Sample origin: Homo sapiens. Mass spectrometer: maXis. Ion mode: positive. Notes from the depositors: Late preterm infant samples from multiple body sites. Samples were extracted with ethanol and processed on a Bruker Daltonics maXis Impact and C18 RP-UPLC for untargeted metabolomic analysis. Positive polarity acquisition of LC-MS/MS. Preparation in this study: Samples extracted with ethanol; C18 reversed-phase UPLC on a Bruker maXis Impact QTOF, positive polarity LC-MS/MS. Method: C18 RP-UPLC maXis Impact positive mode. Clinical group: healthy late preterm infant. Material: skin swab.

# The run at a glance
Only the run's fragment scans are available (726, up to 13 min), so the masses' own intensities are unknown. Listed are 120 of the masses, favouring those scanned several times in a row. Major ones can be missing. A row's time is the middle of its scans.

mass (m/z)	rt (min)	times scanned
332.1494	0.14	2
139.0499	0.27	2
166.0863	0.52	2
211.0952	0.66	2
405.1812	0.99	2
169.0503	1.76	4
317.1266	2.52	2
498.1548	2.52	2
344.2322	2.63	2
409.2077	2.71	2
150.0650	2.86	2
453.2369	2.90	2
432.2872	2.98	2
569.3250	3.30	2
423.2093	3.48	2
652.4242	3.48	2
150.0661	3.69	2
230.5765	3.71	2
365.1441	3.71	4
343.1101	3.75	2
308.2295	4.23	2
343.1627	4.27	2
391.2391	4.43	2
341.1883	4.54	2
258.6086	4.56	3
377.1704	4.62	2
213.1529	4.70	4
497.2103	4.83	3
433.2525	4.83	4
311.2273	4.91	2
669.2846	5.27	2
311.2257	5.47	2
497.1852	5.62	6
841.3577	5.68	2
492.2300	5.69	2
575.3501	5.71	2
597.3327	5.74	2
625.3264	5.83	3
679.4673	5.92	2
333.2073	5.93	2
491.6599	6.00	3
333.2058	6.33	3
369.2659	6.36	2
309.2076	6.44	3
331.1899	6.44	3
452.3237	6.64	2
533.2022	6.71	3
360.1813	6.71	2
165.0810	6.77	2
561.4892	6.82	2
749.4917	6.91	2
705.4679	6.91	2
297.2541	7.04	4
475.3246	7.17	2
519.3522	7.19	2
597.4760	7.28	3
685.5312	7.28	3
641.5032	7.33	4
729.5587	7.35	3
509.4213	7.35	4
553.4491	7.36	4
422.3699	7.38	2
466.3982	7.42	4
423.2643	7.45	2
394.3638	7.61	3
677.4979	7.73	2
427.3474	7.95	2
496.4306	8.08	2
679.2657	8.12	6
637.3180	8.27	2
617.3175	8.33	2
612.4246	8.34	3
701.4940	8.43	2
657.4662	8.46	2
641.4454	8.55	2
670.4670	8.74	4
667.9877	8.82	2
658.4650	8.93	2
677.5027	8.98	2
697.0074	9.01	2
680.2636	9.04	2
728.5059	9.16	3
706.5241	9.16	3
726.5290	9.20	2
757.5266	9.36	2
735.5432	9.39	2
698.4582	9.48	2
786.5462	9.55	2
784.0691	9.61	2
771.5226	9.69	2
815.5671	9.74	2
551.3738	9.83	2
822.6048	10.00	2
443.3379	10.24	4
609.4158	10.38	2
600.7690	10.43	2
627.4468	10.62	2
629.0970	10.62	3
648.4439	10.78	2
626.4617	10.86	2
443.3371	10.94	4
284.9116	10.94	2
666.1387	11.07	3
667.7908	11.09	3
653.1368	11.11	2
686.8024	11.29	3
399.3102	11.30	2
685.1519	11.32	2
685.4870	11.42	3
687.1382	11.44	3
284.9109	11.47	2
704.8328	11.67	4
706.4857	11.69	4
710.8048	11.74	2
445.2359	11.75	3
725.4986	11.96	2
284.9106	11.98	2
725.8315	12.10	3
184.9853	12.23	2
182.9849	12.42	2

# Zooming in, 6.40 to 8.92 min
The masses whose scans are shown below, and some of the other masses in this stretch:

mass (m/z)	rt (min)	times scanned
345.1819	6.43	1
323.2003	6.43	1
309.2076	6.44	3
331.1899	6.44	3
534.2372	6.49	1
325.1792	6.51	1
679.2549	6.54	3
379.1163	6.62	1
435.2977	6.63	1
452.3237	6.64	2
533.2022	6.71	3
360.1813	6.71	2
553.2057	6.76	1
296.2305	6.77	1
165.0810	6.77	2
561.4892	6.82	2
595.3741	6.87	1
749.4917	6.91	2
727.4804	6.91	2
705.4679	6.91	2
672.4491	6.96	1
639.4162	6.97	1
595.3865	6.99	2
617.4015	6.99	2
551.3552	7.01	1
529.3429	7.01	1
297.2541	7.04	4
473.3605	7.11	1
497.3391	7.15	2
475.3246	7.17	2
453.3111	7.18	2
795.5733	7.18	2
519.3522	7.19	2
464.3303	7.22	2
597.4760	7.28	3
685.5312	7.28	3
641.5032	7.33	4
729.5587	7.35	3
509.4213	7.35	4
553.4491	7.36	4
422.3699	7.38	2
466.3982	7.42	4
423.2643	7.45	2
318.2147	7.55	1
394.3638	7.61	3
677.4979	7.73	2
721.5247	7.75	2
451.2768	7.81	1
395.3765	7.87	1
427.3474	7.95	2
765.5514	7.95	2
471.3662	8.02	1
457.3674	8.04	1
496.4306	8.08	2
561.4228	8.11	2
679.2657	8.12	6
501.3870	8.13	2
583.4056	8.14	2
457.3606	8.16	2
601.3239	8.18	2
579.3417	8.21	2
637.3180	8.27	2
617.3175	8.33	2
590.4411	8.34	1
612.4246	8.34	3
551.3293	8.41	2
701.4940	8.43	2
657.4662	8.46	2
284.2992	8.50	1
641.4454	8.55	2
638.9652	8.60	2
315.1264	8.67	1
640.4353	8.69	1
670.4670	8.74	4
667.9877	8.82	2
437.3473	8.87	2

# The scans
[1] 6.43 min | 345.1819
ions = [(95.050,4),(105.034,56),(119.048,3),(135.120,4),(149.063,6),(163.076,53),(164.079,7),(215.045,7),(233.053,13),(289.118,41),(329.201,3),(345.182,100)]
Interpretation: Likely formula C15H31O5P ([M+Na]+, ion C15H31NaO5P+). Confidence 0.71. Class: Organic phosphonic acids and derivatives. This scan alone may not settle the call.
Peaks:
m/z 95.050 C6H7O+
m/z 105.034 C7H5O+
m/z 163.076 C10H11O2+
m/z 215.045 C7H13NaO4P+
m/z 233.053 C7H15NaO5P+
m/z 289.118 C11H23NaO5P+ (loss of C4H8)
m/z 345.182 C15H31NaO5P+ (precursor)
Ranked candidates for C15H31O5P [M+Na]+:
butyl 3-dibutoxyphosphorylpropanoate, CCCCOC(=O)CCP(=O)(OCCCC)OCCCC (0.33)
butyl 2-dibutoxyphosphorylpropanoate, CCCCOC(=O)C(C)P(=O)(OCCCC)OCCCC (0.05)
none of these (0.62)

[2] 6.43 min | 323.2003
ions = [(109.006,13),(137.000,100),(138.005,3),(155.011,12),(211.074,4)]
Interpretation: Comes out with scan 1, and the two masses fit one molecule, C15H31O5P, as [M+Na]+ there and [M+H]+ here. [M+H]+ of C15H31O5P, probably butyl 3-dibutoxyphosphorylpropanoate, CCCCOC(=O)CCP(=O)(OCCCC)OCCCC. Confidence 0.72. Class: Organic phosphonic acids and derivatives.
Peaks:
m/z 109.006 C2H6O3P+
m/z 137.000 C3H6O4P+
m/z 211.074 C7H16O5P+
Ranked candidates for C15H31O5P [M+H]+:
butyl 3-dibutoxyphosphorylpropanoate, CCCCOC(=O)CCP(=O)(OCCCC)OCCCC (0.72)
none of these (0.28)

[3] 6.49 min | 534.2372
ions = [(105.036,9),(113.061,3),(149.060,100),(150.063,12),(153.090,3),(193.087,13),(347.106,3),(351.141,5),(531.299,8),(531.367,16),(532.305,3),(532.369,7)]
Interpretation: Likely formula C27H32O10 ([M+NH4]+, ion C27H36NO10+). Confidence 0.87. Class: Benzene and substituted derivatives. This scan alone may not settle the call.
Peaks:
m/z 149.060 C9H9O2+
m/z 193.087 C11H13O3+
m/z 351.141 C18H23O7+
Ranked candidates for C27H32O10 [M+NH4]+:
O=C(CCCC(=O)OCCOCCOC(=O)c1ccccc1)OCCOCCOC(=O)c1ccccc1 (in silico) (0.13)
CC(CC(=O)OCCOCCOC(=O)c1ccccc1)C(=O)OCCOCCOC(=O)c1ccccc1 (in silico) (0.03)
none of these (0.84)

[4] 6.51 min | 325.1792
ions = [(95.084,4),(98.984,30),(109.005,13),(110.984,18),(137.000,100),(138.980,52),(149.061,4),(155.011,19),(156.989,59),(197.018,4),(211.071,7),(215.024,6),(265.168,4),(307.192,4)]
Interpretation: Likely formula C14H29O6P ([M+H]+, ion C14H30O6P+). Confidence 0.75.
Peaks:
m/z 98.984 H4O4P+
m/z 109.005 C2H6O3P+
m/z 110.984 CH4O4P+
m/z 137.000 C3H6O4P+
m/z 138.980 C2H4O5P+
m/z 149.061 C9H9O2+
m/z 155.011 C3H8O5P+
m/z 156.989 C2H6O6P+
Ranked candidates for C14H29O6P [M+H]+:
CCCCOC(=O)COP(=O)(OCCCC)OCCCC (in silico) (0.10)
none of these (0.90)

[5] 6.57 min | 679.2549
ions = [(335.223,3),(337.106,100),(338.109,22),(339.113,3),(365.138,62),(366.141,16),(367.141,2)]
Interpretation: Best ion formula, uncertain: C38H40NaO10+. Another ion of the same compound would help confirm this. Confidence 0.67.

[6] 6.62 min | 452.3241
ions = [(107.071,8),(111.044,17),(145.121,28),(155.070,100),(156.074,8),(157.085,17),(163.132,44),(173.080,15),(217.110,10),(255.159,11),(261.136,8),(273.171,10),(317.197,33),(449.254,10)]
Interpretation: Tentatively Bis[2-(2-butoxyethoxy)ethyl] hexandioate, CCCCOCCOCCOC(=O)CCCCC(=O)OCCOCCOCCCC (C22H42O8, [M+NH4]+). Confidence 0.66.
Peaks:
m/z 107.071 C4H11O3+
m/z 111.044 C6H7O2+
m/z 145.121 C8H17O2+
m/z 155.070 C8H11O3+
m/z 157.085 C8H13O3+
m/z 163.132 C8H19O3+
m/z 173.080 C8H13O4+
Ranked candidates for C22H42O8 [M+NH4]+:
Bis[2-(2-butoxyethoxy)ethyl] hexandioate, CCCCOCCOCCOC(=O)CCCCC(=O)OCCOCCOCCCC (0.66)
bis[2-[2-(2-methylpropoxy)ethoxy]ethyl] hexanedioate, CC(C)COCCOCCOC(=O)CCCCC(=O)OCCOCCOCC(C)C (0.05)
none of these (0.29)

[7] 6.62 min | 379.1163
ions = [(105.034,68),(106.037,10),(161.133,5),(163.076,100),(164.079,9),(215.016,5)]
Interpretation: Likely formula C20H20O6 ([M+Na]+, ion C20H20NaO6+). Confidence 0.81. Class: Benzene and substituted derivatives.
Peaks:
m/z 105.034 C7H5O+
m/z 161.133 C12H17+
m/z 163.076 C10H11O2+
Ranked candidates for C20H20O6 [M+Na]+:
CC(COC(=O)C(C)OC(=O)c1ccccc1)OC(=O)c1ccccc1 (in silico) (0.06)
CC(COC(=O)c1ccccc1)OC(=O)C(C)OC(=O)c1ccccc1 (in silico) (0.04)
none of these (0.90)

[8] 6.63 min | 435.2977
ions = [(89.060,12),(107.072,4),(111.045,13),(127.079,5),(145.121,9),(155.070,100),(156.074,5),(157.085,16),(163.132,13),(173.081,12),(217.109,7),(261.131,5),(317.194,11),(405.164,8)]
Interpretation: Comes out with scan 6, and together they fit one molecule, C22H42O8, as [M+NH4]+ there and [M+H]+ here. Level 3: C22H42O8 | [M+H]+ | Bis[2-(2-butoxyethoxy)ethyl] hexandioate or isomer | C(COC(=O)CCCCC(=O)OCCOCCOCCCC)OCCOCCCC.
Peaks:
m/z 89.060 C4H9O2+
m/z 107.072 C4H11O3+
m/z 111.045 C6H7O2+
m/z 145.121 C8H17O2+
m/z 155.070 C8H11O3+
m/z 157.085 C8H13O3+
m/z 163.132 C8H19O3+
m/z 173.081 C8H13O4+
m/z 217.109 C10H17O5+
m/z 261.131 C12H21O6+
m/z 317.194 C16H29O6+

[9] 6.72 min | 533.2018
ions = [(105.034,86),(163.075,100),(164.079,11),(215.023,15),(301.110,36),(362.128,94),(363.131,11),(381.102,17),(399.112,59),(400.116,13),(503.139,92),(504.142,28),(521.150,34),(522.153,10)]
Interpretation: Best ion formula, uncertain: C26H26FN8O4+. The call may need more than this one scan. Confidence 0.61.
Ranked candidates for C26H25FN8O4 [M+H]+:
C#CCN(Cc1cc2c(=O)[nH]c(C)nc2cc1C)c1ccc(C(=O)NC(CCc2nn[nH]n2)C(=O)O)c(F)c1 (0.43)
none of these (0.57)

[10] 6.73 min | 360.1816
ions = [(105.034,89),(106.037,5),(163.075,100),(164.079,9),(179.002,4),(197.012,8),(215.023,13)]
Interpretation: Tentatively Di(propylene glycol) dibenzoate, CC(COCC(C)OC(=O)c1ccccc1)OC(=O)c1ccccc1 (C20H22O5, [M+NH4]+). Confidence 0.62. Class: Benzene and substituted derivatives.
Peaks:
m/z 105.034 C7H5O+
m/z 163.075 C10H11O2+
Ranked candidates for C20H22O5 [M+NH4]+:
Di(propylene glycol) dibenzoate, CC(COCC(C)OC(=O)c1ccccc1)OC(=O)c1ccccc1 (0.62)
2-(2-benzoyloxypropoxy)propyl benzoate, CC(COC(=O)c1ccccc1)OCC(C)OC(=O)c1ccccc1 (0.14)
2-(1-benzoyloxypropan-2-yloxy)propyl benzoate, CC(COC(=O)c1ccccc1)OC(C)COC(=O)c1ccccc1 (0.06)
3-(3-benzoyloxypropoxy)propyl benzoate, O=C(OCCCOCCCOC(=O)c1ccccc1)c1ccccc1 (0.04)
none of these (0.14)

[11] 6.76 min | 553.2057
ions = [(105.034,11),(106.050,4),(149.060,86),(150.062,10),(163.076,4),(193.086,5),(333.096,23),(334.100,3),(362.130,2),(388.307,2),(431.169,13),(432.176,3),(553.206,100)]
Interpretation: Likely formula C28H34O10 ([M+Na]+, ion C28H34NaO10+). Confidence 0.76.
Peaks:
m/z 105.034 C7H5O+
m/z 149.060 C9H9O2+
m/z 163.076 C10H11O2+
m/z 553.206 C28H34NaO10+ (precursor)

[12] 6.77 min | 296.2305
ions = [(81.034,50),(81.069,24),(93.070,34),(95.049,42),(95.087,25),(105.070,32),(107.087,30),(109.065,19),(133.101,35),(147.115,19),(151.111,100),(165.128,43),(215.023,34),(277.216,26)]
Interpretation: A weak lead: FA 18:3;O, C18H30O3, [M+H]+. What was isolated is the M+1 isotope of that ion. Confidence 0.65.

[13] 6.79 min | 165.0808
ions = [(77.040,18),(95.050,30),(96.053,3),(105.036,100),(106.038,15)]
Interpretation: Best ion formula, uncertain: C10H11O2+. What was isolated is the M+2 isotope of that ion.

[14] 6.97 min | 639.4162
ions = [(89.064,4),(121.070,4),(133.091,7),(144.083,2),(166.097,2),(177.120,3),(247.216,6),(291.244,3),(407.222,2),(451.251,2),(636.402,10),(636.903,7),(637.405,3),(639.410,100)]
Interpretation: Best ion formula, uncertain: C33H60NaO10+. This scan alone may not settle the call.

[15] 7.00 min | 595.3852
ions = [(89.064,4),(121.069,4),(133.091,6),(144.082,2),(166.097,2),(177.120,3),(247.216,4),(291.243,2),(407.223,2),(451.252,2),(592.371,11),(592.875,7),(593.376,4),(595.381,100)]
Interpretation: Best ion formula, uncertain: C31H56NaO9+. This scan alone may not settle the call.

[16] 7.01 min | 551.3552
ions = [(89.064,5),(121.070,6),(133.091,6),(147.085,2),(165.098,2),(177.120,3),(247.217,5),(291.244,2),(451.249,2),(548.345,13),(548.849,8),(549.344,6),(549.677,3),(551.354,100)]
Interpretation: Best ion formula, uncertain: C29H52NaO8+. Another ion of the same compound would help confirm this.

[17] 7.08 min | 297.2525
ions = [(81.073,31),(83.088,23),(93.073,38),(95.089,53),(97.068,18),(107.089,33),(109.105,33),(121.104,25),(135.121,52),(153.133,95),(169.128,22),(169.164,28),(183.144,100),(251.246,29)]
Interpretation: Mass differences fit CH2O2 to 251.246.

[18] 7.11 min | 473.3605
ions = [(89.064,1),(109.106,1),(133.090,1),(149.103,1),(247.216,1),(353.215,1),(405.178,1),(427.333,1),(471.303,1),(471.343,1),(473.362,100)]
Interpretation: Best ion formula, uncertain: C30H49O4+. This scan alone may not settle the call.

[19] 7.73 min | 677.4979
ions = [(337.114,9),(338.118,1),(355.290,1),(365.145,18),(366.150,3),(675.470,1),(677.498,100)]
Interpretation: Best ion formula, uncertain: C40H69O8+. Another ion of the same compound would help confirm this.

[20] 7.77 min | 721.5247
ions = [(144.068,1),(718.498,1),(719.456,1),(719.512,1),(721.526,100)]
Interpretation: Best ion formula, uncertain: C40H74NaO9+. Another ion of the same compound would help confirm this.

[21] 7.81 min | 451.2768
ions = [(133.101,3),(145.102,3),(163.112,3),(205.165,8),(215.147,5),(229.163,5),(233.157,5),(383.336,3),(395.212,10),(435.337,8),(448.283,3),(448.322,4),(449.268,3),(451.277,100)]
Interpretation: Best ion formula, uncertain: C27H40NaO4+. Another ion of the same compound would help confirm this.

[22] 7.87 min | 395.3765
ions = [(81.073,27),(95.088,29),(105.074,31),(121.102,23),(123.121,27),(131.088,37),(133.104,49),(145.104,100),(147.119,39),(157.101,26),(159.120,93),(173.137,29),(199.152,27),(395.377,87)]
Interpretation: Low-mass fragments fit 95.088 C7H11+.

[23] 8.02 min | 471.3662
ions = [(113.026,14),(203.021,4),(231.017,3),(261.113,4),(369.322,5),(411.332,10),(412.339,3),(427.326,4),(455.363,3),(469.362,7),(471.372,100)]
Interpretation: Best ion formula, uncertain: C27H51O6+. This scan alone may not settle the call.

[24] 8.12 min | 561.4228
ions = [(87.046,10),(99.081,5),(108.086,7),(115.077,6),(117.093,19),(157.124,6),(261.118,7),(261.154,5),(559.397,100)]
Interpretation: Low-mass fragments fit 157.124 C9H17O2+, 87.046 C4H7O2+.

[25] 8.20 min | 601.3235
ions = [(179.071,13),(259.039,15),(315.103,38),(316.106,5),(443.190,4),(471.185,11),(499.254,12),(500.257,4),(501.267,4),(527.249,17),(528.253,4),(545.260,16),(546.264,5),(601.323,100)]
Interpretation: Mass differences fit C4H8 to 545.260. Formula candidates: C30H49O12+, score 0.30.

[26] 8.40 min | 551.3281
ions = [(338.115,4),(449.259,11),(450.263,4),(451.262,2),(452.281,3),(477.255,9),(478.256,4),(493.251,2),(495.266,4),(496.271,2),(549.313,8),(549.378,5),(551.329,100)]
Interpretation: Best ion formula, uncertain: C33H44FN2O4+. This scan alone may not settle the call. Confidence 0.73.
Peaks:
m/z 452.281 C28H38NO4+ (loss of C5H6FN)
m/z 477.255 C29H34FN2O3+ (loss of C4H10O)
m/z 493.251 C29H34FN2O4+ (loss of C4H10)
m/z 495.266 C29H36FN2O4+ (loss of C4H8)
m/z 551.329 C33H44FN2O4+ (precursor)
Ranked candidates for C33H43FN2O4 [M+H]+:
Cc1nc2c(cc(C3CCC(C)(C)CC3)n2C)c(-c2cc(F)c3c(c2C)CCCO3)c1C(OC(C)(C)C)C(=O)O (0.27)
none of these (0.73)

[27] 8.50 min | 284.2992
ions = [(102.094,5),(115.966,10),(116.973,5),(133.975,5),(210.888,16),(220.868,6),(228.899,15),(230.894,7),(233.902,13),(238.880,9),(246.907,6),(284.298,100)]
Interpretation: Reads as inorganic or metal-containing ion. Confidence 0.80.

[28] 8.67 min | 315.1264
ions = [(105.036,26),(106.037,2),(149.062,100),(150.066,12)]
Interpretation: Likely Diethylene glycol dibenzoate, O=C(OCCOCCOC(=O)c1ccccc1)c1ccccc1 or a close isomer (C18H18O5, [M+H]+). Confidence 0.89.
Peaks:
m/z 149.062 C9H9O2+
Ranked candidates for C18H18O5 [M+H]+:
Diethylene glycol dibenzoate, O=C(OCCOCCOC(=O)c1ccccc1)c1ccccc1 (0.45)
none of these (0.55)

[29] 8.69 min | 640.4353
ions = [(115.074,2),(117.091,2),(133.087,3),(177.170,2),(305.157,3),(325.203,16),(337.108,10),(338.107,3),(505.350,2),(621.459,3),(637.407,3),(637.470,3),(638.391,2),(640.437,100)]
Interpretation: Formula candidates: C35H63NO7P+, score 0.27.

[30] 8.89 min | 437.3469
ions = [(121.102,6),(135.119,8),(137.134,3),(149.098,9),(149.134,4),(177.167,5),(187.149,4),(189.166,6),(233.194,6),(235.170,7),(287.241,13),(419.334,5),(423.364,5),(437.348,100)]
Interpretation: Mass differences fit H2O to 419.334. Formula candidates: C27H49O2S+, score 0.74. If C27H49O2S+: fragment formulas: 419.334 C27H47OS+, 287.241 C17H35OS+, 235.170 C15H23O2+, 233.194 C13H29OS+, 187.149 C14H19+, 149.134 C11H17+, 149.098 C7H17OS+, 137.134 C10H17+, 135.119 C10H15+, 121.102 C9H13+.

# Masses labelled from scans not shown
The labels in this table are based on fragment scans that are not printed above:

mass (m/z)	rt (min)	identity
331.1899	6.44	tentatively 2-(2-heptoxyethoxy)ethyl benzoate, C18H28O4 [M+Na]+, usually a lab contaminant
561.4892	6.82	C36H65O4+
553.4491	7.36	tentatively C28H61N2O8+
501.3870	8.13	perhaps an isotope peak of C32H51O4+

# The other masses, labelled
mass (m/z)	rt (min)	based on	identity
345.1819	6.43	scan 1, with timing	probably [M+Na]+ of the molecule that gives 323.2003 (likely butyl 3-dibutoxyphosphorylpropanoate), usually a lab contaminant
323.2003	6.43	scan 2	likely butyl 3-dibutoxyphosphorylpropanoate, C15H31O5P [M+H]+, usually a lab contaminant
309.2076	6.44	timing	probably [M+H]+ of the molecule that gives 331.1899 (tentatively 2-(2-heptoxyethoxy)ethyl benzoate), usually a lab contaminant
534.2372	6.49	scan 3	probably C27H32O10 [M+NH4]+
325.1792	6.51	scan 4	probably C14H29O6P [M+H]+
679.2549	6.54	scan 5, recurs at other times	tentatively C38H40NaO10+ (perhaps background, or a peak's tail)
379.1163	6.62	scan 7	probably C20H20O6 [M+Na]+
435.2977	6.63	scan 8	tentatively Bis[2-(2-butoxyethoxy)ethyl] hexandioate or an isomer, C22H42O8 [M+H]+, usually a lab contaminant
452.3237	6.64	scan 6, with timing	probably [M+NH4]+ of the molecule that gives 435.2977 (tentatively Bis[2-(2-butoxyethoxy)ethyl] hexandioate or an isomer), usually a lab contaminant
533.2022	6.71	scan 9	tentatively C26H26FN8O4+
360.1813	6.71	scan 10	tentatively Di(propylene glycol) dibenzoate, C20H22O5 [M+NH4]+, usually a lab contaminant
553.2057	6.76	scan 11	probably C28H34O10 [M+Na]+
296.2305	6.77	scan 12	perhaps an isotope peak of C18H31O3+
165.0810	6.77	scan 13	perhaps an isotope peak of C10H11O2+
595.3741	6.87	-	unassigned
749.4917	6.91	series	likely a PEG-type polymer or detergent, in a series with steps of C2H4O
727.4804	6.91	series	likely a PEG-type polymer or detergent, in a series with steps of C2H4O
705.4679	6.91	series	likely a PEG-type polymer or detergent, in a series with steps of C2H4O
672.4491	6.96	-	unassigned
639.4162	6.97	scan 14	tentatively C33H60NaO10+
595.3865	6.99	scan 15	tentatively C31H56NaO9+
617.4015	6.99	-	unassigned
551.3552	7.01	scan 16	tentatively C29H52NaO8+
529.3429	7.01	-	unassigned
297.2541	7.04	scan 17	unassigned
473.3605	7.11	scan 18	tentatively C30H49O4+
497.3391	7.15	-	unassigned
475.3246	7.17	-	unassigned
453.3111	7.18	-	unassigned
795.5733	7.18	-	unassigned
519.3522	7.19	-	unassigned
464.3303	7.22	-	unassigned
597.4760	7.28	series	likely a PEG-type polymer or detergent, in a series with steps of C2H4O
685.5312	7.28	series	likely a PEG-type polymer or detergent, in a series with steps of C2H4O
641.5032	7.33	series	likely a PEG-type polymer or detergent, in a series with steps of C2H4O
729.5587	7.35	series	likely a PEG-type polymer or detergent, in a series with steps of C2H4O
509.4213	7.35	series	likely a PEG-type polymer or detergent, in a series with steps of C2H4O
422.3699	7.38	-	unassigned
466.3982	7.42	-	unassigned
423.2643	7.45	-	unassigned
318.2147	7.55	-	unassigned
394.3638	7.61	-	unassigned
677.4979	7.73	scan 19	tentatively C40H69O8+
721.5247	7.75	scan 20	tentatively C40H74NaO9+
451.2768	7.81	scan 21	tentatively C27H40NaO4+
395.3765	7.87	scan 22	unassigned
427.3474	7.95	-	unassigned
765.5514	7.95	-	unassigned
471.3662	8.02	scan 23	tentatively C27H51O6+
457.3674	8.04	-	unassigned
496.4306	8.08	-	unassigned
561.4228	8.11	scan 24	unassigned
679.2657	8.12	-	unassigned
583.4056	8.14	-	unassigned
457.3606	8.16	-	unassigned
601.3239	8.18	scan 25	unassigned
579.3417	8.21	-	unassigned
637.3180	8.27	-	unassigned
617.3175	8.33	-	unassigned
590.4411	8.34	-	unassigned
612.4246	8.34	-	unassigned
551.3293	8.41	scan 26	tentatively C33H44FN2O4+
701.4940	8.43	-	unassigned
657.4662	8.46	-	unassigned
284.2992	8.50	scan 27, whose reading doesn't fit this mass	unassigned
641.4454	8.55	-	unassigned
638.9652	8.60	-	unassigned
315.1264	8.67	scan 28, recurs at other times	likely Diethylene glycol dibenzoate or an isomer, C18H18O5 [M+H]+, usually a lab contaminant (perhaps background, or a peak's tail)
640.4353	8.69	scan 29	unassigned
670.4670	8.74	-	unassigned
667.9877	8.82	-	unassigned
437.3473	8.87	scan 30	unassigned

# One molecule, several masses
- At 6.43 min, 2 masses probably come from one molecule, likely butyl 3-dibutoxyphosphorylpropanoate (C15H31O5P), usually a lab contaminant: 323.2003 [M+H]+ and 345.1819 [M+Na]+.
- At 6.44 min, 2 masses probably come from one molecule, tentatively 2-(2-heptoxyethoxy)ethyl benzoate (C18H28O4), usually a lab contaminant: 331.1899 [M+Na]+ and 309.2076 [M+H]+.
- At 6.63 min, 2 masses probably come from one molecule, tentatively Bis[2-(2-butoxyethoxy)ethyl] hexandioate or an isomer (C22H42O8), usually a lab contaminant: 435.2977 [M+H]+ and 452.3237 [M+NH4]+.